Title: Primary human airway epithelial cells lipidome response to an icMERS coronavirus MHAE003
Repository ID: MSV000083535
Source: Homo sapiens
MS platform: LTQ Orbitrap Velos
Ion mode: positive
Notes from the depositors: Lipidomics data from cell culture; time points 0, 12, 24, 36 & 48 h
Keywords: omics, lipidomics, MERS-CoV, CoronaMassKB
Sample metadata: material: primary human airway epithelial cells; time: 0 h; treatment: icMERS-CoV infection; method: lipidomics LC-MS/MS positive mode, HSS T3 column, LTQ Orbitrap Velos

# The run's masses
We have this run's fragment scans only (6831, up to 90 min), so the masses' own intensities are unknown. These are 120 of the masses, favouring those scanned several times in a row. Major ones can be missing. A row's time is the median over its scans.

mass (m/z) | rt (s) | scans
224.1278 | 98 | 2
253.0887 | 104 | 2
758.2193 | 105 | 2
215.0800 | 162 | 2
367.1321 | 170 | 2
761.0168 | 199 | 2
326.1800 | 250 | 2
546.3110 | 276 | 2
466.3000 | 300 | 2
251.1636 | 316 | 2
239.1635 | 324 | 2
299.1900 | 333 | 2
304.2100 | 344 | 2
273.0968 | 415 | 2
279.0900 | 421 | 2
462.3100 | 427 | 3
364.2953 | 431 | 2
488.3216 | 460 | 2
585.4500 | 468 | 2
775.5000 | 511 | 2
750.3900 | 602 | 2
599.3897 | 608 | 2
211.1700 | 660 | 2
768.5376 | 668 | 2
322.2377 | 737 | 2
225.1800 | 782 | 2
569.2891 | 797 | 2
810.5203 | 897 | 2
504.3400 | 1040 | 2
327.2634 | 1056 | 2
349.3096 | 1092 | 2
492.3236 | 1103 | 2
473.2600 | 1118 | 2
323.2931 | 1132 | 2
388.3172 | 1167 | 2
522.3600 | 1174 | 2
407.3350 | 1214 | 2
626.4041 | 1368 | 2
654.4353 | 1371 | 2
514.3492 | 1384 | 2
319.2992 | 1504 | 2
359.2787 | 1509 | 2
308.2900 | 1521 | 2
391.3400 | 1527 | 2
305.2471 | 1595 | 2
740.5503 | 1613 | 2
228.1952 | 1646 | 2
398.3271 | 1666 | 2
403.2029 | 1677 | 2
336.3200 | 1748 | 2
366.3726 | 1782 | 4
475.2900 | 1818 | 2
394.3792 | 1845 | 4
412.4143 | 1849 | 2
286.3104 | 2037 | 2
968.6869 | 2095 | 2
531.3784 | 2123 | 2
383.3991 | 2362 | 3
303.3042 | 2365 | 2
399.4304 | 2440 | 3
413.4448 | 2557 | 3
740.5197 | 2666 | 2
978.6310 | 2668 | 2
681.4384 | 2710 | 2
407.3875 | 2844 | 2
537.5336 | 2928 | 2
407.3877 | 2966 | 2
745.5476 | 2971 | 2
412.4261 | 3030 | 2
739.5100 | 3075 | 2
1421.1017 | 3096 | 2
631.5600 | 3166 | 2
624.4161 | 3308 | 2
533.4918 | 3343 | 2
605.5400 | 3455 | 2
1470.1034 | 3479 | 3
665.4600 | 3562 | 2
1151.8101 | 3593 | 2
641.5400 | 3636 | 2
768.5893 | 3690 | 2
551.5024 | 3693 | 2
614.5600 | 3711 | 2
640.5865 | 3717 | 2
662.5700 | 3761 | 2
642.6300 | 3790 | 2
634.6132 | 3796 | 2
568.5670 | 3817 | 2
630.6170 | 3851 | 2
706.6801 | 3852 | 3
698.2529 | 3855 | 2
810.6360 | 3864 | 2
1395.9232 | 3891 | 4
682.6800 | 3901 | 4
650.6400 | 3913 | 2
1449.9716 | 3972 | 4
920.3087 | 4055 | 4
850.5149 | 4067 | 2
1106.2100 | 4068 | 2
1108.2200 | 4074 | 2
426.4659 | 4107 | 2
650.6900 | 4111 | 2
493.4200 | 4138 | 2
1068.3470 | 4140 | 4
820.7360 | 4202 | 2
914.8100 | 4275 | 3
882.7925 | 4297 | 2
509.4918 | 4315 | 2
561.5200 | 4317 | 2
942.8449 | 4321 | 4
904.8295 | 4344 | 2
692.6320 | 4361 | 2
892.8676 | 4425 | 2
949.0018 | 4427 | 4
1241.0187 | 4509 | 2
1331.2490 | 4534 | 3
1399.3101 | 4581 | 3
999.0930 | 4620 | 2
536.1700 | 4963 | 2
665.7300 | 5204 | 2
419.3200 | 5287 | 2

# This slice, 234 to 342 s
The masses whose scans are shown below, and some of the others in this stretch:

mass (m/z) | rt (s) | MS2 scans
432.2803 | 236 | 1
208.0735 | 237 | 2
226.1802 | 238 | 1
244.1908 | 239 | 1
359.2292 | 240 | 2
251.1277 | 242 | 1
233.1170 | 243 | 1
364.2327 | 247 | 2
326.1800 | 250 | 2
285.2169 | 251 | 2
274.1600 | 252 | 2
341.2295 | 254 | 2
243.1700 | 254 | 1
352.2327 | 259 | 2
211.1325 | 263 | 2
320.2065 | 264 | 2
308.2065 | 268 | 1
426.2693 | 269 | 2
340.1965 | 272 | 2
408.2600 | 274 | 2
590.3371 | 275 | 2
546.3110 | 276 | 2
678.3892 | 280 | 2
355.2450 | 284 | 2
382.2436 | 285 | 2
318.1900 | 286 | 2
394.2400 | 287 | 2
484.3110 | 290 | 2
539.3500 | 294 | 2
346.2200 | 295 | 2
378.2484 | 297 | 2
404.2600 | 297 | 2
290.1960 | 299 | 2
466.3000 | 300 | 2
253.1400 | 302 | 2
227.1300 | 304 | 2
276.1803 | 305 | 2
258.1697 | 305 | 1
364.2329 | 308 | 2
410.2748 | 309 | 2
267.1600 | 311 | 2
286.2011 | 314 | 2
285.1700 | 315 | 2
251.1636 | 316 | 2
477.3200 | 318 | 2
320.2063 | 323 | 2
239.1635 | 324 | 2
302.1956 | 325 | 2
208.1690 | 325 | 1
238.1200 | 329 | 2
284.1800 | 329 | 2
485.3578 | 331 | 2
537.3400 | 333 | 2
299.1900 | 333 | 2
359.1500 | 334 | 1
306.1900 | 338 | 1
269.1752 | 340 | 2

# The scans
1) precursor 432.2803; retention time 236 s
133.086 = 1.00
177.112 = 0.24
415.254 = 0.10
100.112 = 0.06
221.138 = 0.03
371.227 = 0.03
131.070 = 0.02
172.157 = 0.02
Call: [M+NH4]+ of C18H38O10: Nonaethylene glycol, OCCOCCOCCOCCOCCOCCOCCOCCOCCO. (p = 0.92). Class: Organooxygen compounds.
Assigned peaks:
  133.086 = C6H13O3+
  177.112 = C8H17O4+
  415.254 = C18H39O10+ (loss of NH3)
Candidates for C18H38O10 [M+NH4]+, with the chance of each:
  Nonaethylene glycol, OCCOCCOCCOCCOCCOCCOCCOCCOCCO, p=0.92
  other, p=0.08

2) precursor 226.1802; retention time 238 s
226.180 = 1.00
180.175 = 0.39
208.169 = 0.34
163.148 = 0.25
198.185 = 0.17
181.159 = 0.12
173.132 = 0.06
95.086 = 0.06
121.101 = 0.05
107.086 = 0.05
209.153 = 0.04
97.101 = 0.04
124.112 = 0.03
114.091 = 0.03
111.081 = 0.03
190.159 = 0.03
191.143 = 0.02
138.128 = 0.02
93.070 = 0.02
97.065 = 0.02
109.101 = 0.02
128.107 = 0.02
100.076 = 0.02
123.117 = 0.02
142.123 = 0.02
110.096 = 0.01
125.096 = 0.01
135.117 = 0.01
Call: Ion formula C13H24NO2+; adduct and structure open. (p = 1.00).
Assigned peaks:
  93.070 = C7H9+ (loss of C6H15NO2)
  95.086 = C7H11+ (loss of C6H13NO2)
  97.065 = C6H9O+ (loss of C7H15NO)
  97.101 = C7H13+ (loss of C6H11NO2)
  100.076 = C5H10NO+ (loss of C8H14O)
  107.086 = C8H11+ (loss of C5H13NO2)
  109.101 = C8H13+ (loss of C5H11NO2)
  111.081 = C7H11O+ (loss of C6H13NO)
  114.091 = C6H12NO+ (loss of C7H12O)
  121.101 = C9H13+ (loss of C4H11NO2)
  123.117 = C9H15+ (loss of C4H9NO2)
  124.112 = C8H14N+ (loss of C5H10O2)
  128.107 = C7H14NO+ (loss of C6H10O)
  138.128 = C9H16N+ (loss of C4H8O2)
  163.148 = C12H19+ (loss of CH5NO2)
  173.132 = C13H17+ (loss of 2 H2O + NH3)
  180.175 = C12H22N+ (loss of CH2O2)
  181.159 = C12H21O+ (loss of CH3NO)
  190.159 = C13H20N+ (loss of 2 H2O)
  191.143 = C13H19O+ (loss of H2O + NH3)
  198.185 = C12H24NO+ (loss of CO)
  208.169 = C13H22NO+ (loss of H2O)
  209.153 = C13H21O2+ (loss of NH3)
  226.180 = precursor

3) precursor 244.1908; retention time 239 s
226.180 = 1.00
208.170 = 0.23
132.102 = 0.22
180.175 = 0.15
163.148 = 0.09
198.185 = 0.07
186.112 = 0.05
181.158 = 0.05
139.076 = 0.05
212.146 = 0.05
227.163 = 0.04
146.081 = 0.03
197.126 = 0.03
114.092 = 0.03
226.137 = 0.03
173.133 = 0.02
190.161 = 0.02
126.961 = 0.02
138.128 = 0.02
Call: Ion C13H26NO3+, likely [M+H]+ of C13H25NO3; structure open. (p = 0.73).
Assigned peaks:
  132.102 = C6H14NO2+ (loss of C7H12O)
  163.148 = C12H19+
  180.175 = C12H22N+ (loss of CH2O2 + H2O)
  181.158 = C12H21O+ (loss of CH5NO2)
  186.112 = C9H16NO3+ (loss of C4H10)
  198.185 = C12H24NO+ (loss of CH2O2)
  208.170 = C13H22NO+ (loss of 2 H2O)
  226.180 = C13H24NO2+ (loss of H2O)

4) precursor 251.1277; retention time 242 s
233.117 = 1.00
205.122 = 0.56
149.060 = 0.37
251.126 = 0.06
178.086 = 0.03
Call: Ion C14H19O4+, likely [M+H]+ of C14H18O4; structure open. (p = 0.99). Class: Organooxygen compounds.
Assigned peaks:
  149.060 = C9H9O2+ (loss of C5H10O2)
  205.122 = C13H17O2+ (loss of CH2O2)
  233.117 = C14H17O3+ (loss of H2O)
  251.126 = precursor
Candidates for C14H18O4 [M+H]+, with the chance of each:
  5-(4-ethoxyphenyl)-3-methyl-5-oxopentanoic acid, CCOc1ccc(C(=O)CC(C)CC(=O)O)cc1, p=0.22
  6-(4-ethoxyphenyl)-6-oxohexanoic acid, CCOc1ccc(C(=O)CCCCC(=O)O)cc1, p=0.17
  other, p=0.61

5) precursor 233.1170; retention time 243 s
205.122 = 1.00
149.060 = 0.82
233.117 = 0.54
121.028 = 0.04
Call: Elutes with scan 4, and the two masses fit one molecule, C14H18O4, as [M+H]+ there and [M+H-H2O]+ here. That would make the ion C14H17O3+.
Assigned peaks:
  121.028 = C7H5O2+ (loss of C7H12O)
  149.060 = C9H9O2+ (loss of C5H8O)
  205.122 = C13H17O2+ (loss of CO)
  233.117 = precursor

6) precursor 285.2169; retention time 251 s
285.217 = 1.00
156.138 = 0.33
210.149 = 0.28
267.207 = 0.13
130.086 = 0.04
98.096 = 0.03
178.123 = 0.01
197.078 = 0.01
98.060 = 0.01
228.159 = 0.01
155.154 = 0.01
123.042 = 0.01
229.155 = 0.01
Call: Ion C15H29N2O3+, likely [M+H]+ of C15H28N2O3; structure open. (p = 0.74).
Assigned peaks:
  98.096 = C6H12N+ (loss of C9H17NO3)
  130.086 = C6H12NO2+ (loss of C9H17NO)
  156.138 = C9H18NO+ (loss of C6H11NO2)
  210.149 = C12H20NO2+ (loss of C3H9NO)
  267.207 = C15H27N2O2+ (loss of H2O)
  285.217 = precursor

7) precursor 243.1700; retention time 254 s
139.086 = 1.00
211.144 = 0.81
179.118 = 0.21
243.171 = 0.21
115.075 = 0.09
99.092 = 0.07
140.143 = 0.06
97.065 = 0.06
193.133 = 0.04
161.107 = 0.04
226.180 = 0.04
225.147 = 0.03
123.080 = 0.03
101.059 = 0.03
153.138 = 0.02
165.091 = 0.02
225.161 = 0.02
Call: Ion C12H23N2O3+, likely [M+H]+ of C12H22N2O3; structure open. (p = 0.80).
Assigned peaks:
  97.065 = C6H9O+ (loss of C6H14N2O2)
  99.092 = C5H11N2+ (loss of C7H12O3)
  115.075 = C6H11O2+ (loss of C6H12N2O)
  139.086 = C7H11N2O+ (loss of C5H12O2)
  140.143 = C9H18N+ (loss of C3H5NO3)
  179.118 = C10H15N2O+
  193.133 = C11H17N2O+
  211.144 = C11H19N2O2+ (loss of CH4O)
  243.171 = precursor

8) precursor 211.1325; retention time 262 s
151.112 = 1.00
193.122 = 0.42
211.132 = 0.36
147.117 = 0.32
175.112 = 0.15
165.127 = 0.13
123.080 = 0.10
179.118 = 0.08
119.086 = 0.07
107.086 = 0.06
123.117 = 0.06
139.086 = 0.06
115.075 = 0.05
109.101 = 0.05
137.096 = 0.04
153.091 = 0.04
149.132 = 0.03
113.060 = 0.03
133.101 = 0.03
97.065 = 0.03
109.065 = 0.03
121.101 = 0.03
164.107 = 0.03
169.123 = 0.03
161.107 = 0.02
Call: Ion C12H19O3+, likely [M+H]+ of C12H18O3; structure open. (p = 0.84).
Assigned peaks:
  107.086 = C8H11+ (loss of C4H8O3)
  109.101 = C8H13+ (loss of C4H6O3)
  115.075 = C6H11O2+ (loss of C6H8O)
  119.086 = C9H11+ (loss of C3H8O3)
  123.080 = C8H11O+ (loss of C4H8O2)
  123.117 = C9H15+ (loss of C3H4O3)
  147.117 = C11H15+ (loss of CH2O2 + H2O)
  151.112 = C10H15O+ (loss of C2H4O2)
  165.127 = C11H17O+ (loss of CH2O2)
  175.112 = C12H15O+ (loss of 2 H2O)
  193.122 = C12H17O2+ (loss of H2O)
  211.132 = precursor

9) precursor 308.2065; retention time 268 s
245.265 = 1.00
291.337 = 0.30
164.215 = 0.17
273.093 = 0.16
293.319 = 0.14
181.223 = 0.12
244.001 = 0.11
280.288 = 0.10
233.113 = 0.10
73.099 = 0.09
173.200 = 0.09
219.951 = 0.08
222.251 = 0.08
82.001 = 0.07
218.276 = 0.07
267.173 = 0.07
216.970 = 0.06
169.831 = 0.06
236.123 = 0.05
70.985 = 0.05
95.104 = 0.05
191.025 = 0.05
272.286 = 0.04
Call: Best ion formula, uncertain: C14H30NO6+. Another ion of the same compound would help confirm this.

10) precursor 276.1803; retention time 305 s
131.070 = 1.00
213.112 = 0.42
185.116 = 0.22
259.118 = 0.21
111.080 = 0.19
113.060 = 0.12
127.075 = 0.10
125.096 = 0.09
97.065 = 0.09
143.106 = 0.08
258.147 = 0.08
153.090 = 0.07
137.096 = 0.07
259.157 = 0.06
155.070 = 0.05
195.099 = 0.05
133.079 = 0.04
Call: Best ion formula, uncertain: C13H26NO5+. Another ion of the same compound would help confirm this. (p = 0.88).
Assigned peaks:
  97.065 = C6H9O+ (loss of C7H17NO4)
  111.080 = C7H11O+ (loss of C6H15NO4)
  113.060 = C6H9O2+ (loss of C7H17NO3)
  125.096 = C8H13O+ (loss of C5H13NO4)
  127.075 = C7H11O2+ (loss of C6H15NO3)
  131.070 = C6H11O3+ (loss of C7H15NO2)
  137.096 = C9H13O+
  143.106 = C8H15O2+ (loss of C5H11NO3)
  185.116 = C10H17O3+ (loss of C3H9NO2)
  213.112 = C11H17O4+

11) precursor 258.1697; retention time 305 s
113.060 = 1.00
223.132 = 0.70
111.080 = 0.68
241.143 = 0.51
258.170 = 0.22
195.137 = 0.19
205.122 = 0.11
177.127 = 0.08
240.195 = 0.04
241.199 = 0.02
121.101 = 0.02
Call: Ion formula C13H24NO4+; adduct and structure open. (p = 1.00). Class: Lactones.
Assigned peaks:
  111.080 = C7H11O+ (loss of C6H13NO3)
  113.060 = C6H9O2+ (loss of C7H15NO2)
  177.127 = C12H17O+
  195.137 = C12H19O2+ (loss of CH5NO2)
  205.122 = C13H17O2+ (loss of 2 H2O + NH3)
  223.132 = C13H19O3+ (loss of H2O + NH3)
  241.143 = C13H21O4+ (loss of NH3)
  258.170 = precursor

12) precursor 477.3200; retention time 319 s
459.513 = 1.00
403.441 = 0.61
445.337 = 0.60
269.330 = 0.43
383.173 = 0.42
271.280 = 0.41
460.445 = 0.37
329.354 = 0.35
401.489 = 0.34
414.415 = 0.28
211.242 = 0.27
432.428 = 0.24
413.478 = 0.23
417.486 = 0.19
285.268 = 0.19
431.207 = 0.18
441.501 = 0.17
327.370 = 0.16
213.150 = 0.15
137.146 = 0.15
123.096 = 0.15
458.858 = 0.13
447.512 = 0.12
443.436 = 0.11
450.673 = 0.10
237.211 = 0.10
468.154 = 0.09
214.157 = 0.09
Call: Best ion formula, uncertain: C28H45O6+. A better scan would help confirm this. Much of the strong signal is not assigned to this ion.

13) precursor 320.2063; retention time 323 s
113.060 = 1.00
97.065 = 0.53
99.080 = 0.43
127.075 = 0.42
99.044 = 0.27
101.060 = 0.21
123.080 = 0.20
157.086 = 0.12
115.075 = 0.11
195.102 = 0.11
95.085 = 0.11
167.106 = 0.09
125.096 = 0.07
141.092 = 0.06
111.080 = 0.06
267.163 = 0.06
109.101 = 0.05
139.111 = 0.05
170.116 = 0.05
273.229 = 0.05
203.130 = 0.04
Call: Ion C15H30NO6+, likely [M+NH4]+ of C15H26O6; structure open. (p = 0.95).
Assigned peaks:
  95.085 = C7H11+
  97.065 = C6H9O+
  99.044 = C5H7O2+
  99.080 = C6H11O+
  101.060 = C5H9O2+
  109.101 = C8H13+
  111.080 = C7H11O+
  113.060 = C6H9O2+
  115.075 = C6H11O2+
  123.080 = C8H11O+
  125.096 = C8H13O+ (loss of C7H17NO5)
  127.075 = C7H11O2+ (loss of C8H19NO4)
  139.111 = C9H15O+ (loss of C6H15NO5)
  157.086 = C8H13O3+ (loss of C7H17NO3)
  167.106 = C10H15O2+
Candidates for C15H26O6 [M+NH4]+, with the chance of each:
  CC1(C)OCC(C2OC(C)(C)OC2C2COC(C)(C)O2)O1, p=0.12
  other, p=0.88

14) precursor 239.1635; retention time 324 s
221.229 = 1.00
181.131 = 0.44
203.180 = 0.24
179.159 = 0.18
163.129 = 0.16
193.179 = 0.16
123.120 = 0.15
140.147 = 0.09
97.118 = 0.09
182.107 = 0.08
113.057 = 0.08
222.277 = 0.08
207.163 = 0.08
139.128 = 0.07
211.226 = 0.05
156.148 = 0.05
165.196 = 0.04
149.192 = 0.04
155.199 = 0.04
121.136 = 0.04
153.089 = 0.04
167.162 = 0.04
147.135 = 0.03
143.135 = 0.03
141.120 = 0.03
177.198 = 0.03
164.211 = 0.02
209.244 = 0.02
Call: Ion formula C14H23O3+; adduct and structure open. A better scan would help confirm this. Much of the strong signal is not assigned to this ion.

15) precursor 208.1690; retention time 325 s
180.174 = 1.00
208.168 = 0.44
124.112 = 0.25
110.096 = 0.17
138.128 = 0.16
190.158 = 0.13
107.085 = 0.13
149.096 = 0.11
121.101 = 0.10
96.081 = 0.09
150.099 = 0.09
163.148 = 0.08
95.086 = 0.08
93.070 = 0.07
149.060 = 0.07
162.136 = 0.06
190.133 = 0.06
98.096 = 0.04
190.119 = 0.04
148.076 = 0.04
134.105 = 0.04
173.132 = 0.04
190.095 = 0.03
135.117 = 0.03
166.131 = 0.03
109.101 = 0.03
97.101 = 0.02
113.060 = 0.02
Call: Ion formula C13H22NO+; adduct and structure open. (p = 0.93).
Assigned peaks:
  93.070 = C7H9+ (loss of C6H13NO)
  95.086 = C7H11+ (loss of C6H11NO)
  96.081 = C6H10N+ (loss of C7H12O)
  98.096 = C6H12N+ (loss of C7H10O)
  107.085 = C8H11+ (loss of C5H11NO)
  110.096 = C7H12N+ (loss of C6H10O)
  121.101 = C9H13+ (loss of C4H9NO)
  124.112 = C8H14N+ (loss of C5H8O)
  138.128 = C9H16N+ (loss of C4H6O)
  149.096 = C10H13O+ (loss of C3H9N)
  163.148 = C12H19+ (loss of CH3NO)
  180.174 = C12H22N+ (loss of CO)
  190.158 = C13H20N+ (loss of H2O)
  208.168 = precursor

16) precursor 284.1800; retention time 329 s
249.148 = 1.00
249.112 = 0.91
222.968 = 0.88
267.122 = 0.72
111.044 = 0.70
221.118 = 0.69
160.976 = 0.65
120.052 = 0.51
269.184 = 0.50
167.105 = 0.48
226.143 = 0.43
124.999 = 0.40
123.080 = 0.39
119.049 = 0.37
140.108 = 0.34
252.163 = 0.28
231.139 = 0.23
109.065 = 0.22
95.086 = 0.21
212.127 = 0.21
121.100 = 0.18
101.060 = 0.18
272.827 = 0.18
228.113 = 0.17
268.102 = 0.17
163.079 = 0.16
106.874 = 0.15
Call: By mass alone: 123.080 C8H11O+, 121.100 C9H13+, 109.065 C7H9O+, 95.086 C7H11+.

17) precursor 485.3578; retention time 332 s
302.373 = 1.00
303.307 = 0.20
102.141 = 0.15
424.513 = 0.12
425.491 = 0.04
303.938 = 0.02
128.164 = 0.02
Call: Ion formula C26H49N2O6+; adduct and structure open. A better scan would help confirm this. Much of the strong signal is not assigned to this ion.

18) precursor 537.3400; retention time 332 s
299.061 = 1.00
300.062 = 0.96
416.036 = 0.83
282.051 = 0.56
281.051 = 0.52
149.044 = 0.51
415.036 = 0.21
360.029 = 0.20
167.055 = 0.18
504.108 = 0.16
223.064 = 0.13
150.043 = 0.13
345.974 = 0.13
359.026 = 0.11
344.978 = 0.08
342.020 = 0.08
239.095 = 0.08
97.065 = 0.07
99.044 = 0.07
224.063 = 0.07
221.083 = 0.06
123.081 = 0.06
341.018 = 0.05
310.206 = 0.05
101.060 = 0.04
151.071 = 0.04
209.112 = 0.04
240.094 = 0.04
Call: By mass alone: 123.081 C8H11O+, 97.065 C6H9O+.

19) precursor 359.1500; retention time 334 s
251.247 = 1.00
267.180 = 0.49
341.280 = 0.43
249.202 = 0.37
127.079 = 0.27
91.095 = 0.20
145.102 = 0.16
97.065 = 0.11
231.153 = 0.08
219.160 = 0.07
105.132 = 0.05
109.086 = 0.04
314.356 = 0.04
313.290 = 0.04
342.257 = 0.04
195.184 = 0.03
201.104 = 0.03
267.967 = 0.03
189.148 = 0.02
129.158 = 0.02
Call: By mass alone: 145.102 C11H13+, 97.065 C6H9O+.

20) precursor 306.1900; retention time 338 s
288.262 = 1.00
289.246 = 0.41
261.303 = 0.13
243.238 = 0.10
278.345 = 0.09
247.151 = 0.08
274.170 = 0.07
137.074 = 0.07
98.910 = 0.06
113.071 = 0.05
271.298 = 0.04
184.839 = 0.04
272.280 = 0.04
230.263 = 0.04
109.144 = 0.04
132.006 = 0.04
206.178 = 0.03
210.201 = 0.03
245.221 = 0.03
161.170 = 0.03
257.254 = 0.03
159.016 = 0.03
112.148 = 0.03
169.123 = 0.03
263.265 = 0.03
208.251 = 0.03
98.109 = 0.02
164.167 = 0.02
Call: Best ion formula, uncertain: C14H28NO6+. Another ion of the same compound would help confirm this. Much of the strong signal is not assigned to this ion.

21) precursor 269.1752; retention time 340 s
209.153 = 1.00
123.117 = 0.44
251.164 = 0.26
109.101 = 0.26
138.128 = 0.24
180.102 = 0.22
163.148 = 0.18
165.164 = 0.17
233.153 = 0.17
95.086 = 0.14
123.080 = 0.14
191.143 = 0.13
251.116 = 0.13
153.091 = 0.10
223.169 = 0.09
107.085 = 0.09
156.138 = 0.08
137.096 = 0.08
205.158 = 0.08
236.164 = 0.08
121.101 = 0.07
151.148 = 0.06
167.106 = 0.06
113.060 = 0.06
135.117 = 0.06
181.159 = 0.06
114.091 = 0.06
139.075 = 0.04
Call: Ion formula C15H25O4+; adduct and structure open. (p = 0.99).
Assigned peaks:
  95.086 = C7H11+ (loss of C8H14O4)
  107.085 = C8H11+ (loss of C7H14O4)
  109.101 = C8H13+ (loss of C7H12O4)
  113.060 = C6H9O2+ (loss of C9H16O2)
  121.101 = C9H13+ (loss of C6H12O4)
  123.080 = C8H11O+ (loss of C7H14O3)
  123.117 = C9H15+ (loss of C6H10O4)
  135.117 = C10H15+ (loss of C5H10O4)
  137.096 = C9H13O+ (loss of C6H12O3)
  139.075 = C8H11O2+ (loss of C7H14O2)
  151.148 = C11H19+ (loss of C4H6O4)
  153.091 = C9H13O2+ (loss of C6H12O2)
  163.148 = C12H19+ (loss of C3H6O4)
  165.164 = C12H21+ (loss of C3H4O4)
  167.106 = C10H15O2+ (loss of C5H10O2)
  181.159 = C12H21O+ (loss of C3H4O3)
  191.143 = C13H19O+ (loss of C2H6O3)
  205.158 = C14H21O+ (loss of CH2O2 + H2O)
  209.153 = C13H21O2+ (loss of C2H4O2)
  223.169 = C14H23O2+ (loss of CH2O2)
  233.153 = C15H21O2+ (loss of 2 H2O)
  251.164 = C15H23O3+ (loss of H2O)

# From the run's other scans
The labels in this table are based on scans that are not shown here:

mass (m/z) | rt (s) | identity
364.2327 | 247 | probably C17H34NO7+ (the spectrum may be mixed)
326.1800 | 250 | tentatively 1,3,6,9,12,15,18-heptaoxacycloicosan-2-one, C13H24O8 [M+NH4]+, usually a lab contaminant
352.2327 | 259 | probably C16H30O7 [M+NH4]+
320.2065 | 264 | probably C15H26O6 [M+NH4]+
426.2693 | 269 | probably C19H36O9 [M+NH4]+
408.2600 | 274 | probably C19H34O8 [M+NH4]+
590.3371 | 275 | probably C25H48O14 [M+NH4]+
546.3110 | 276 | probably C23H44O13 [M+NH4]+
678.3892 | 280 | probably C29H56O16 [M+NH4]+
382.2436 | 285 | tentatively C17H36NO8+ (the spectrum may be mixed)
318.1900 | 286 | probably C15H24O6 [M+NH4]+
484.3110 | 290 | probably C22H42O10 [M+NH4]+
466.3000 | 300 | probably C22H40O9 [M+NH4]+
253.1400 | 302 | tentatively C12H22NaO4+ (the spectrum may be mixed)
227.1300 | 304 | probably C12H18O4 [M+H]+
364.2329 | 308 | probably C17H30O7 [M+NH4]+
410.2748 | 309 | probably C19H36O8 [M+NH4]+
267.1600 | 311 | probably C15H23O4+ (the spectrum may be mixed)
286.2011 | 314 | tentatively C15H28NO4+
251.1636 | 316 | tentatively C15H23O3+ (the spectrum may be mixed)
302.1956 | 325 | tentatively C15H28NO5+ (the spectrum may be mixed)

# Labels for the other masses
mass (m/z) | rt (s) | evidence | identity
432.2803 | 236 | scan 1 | Nonaethylene glycol, C18H38O10 [M+NH4]+, usually a lab contaminant
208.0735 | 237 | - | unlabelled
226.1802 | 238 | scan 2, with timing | probably [M+H-H2O]+ of the molecule that gives 244.1908 (C13H25NO3)
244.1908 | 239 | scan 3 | probably C13H25NO3 [M+H]+
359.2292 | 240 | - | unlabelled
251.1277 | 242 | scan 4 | probably C14H18O4 [M+H]+
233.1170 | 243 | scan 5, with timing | probably [M+H-H2O]+ of the molecule that gives 251.1277 (C14H18O4)
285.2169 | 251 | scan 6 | probably C15H28N2O3 [M+H]+
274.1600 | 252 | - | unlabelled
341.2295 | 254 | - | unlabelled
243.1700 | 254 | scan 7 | probably C12H22N2O3 [M+H]+
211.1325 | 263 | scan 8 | probably C12H18O3 [M+H]+
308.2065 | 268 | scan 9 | tentatively C14H30NO6+
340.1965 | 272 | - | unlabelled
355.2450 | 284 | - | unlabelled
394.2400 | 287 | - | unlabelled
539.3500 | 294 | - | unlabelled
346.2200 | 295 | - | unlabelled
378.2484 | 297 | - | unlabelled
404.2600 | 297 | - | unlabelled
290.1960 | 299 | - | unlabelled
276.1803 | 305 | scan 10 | tentatively C13H26NO5+
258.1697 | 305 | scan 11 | C13H24NO4+
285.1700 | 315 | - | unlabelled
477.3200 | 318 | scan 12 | tentatively C28H45O6+ (the spectrum may be mixed)
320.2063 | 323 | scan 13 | probably C15H26O6 [M+NH4]+
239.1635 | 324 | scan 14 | probably C14H23O3+ (the spectrum may be mixed)
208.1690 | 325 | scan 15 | C13H22NO+
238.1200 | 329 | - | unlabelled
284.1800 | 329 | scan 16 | unlabelled
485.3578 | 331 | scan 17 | probably C26H49N2O6+ (the spectrum may be mixed)
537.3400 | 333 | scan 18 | unlabelled
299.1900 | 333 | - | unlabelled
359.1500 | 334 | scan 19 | unlabelled
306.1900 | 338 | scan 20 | tentatively C14H28NO6+ (the spectrum may be mixed)
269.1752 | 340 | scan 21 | C15H25O4+

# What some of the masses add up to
- At 239 s, 2 masses probably come from one molecule, C13H25NO3: 244.1908 [M+H]+ and 226.1802 [M+H-H2O]+.
- At 242 s, 2 masses probably come from one molecule, C14H18O4: 251.1277 [M+H]+ and 233.1170 [M+H-H2O]+.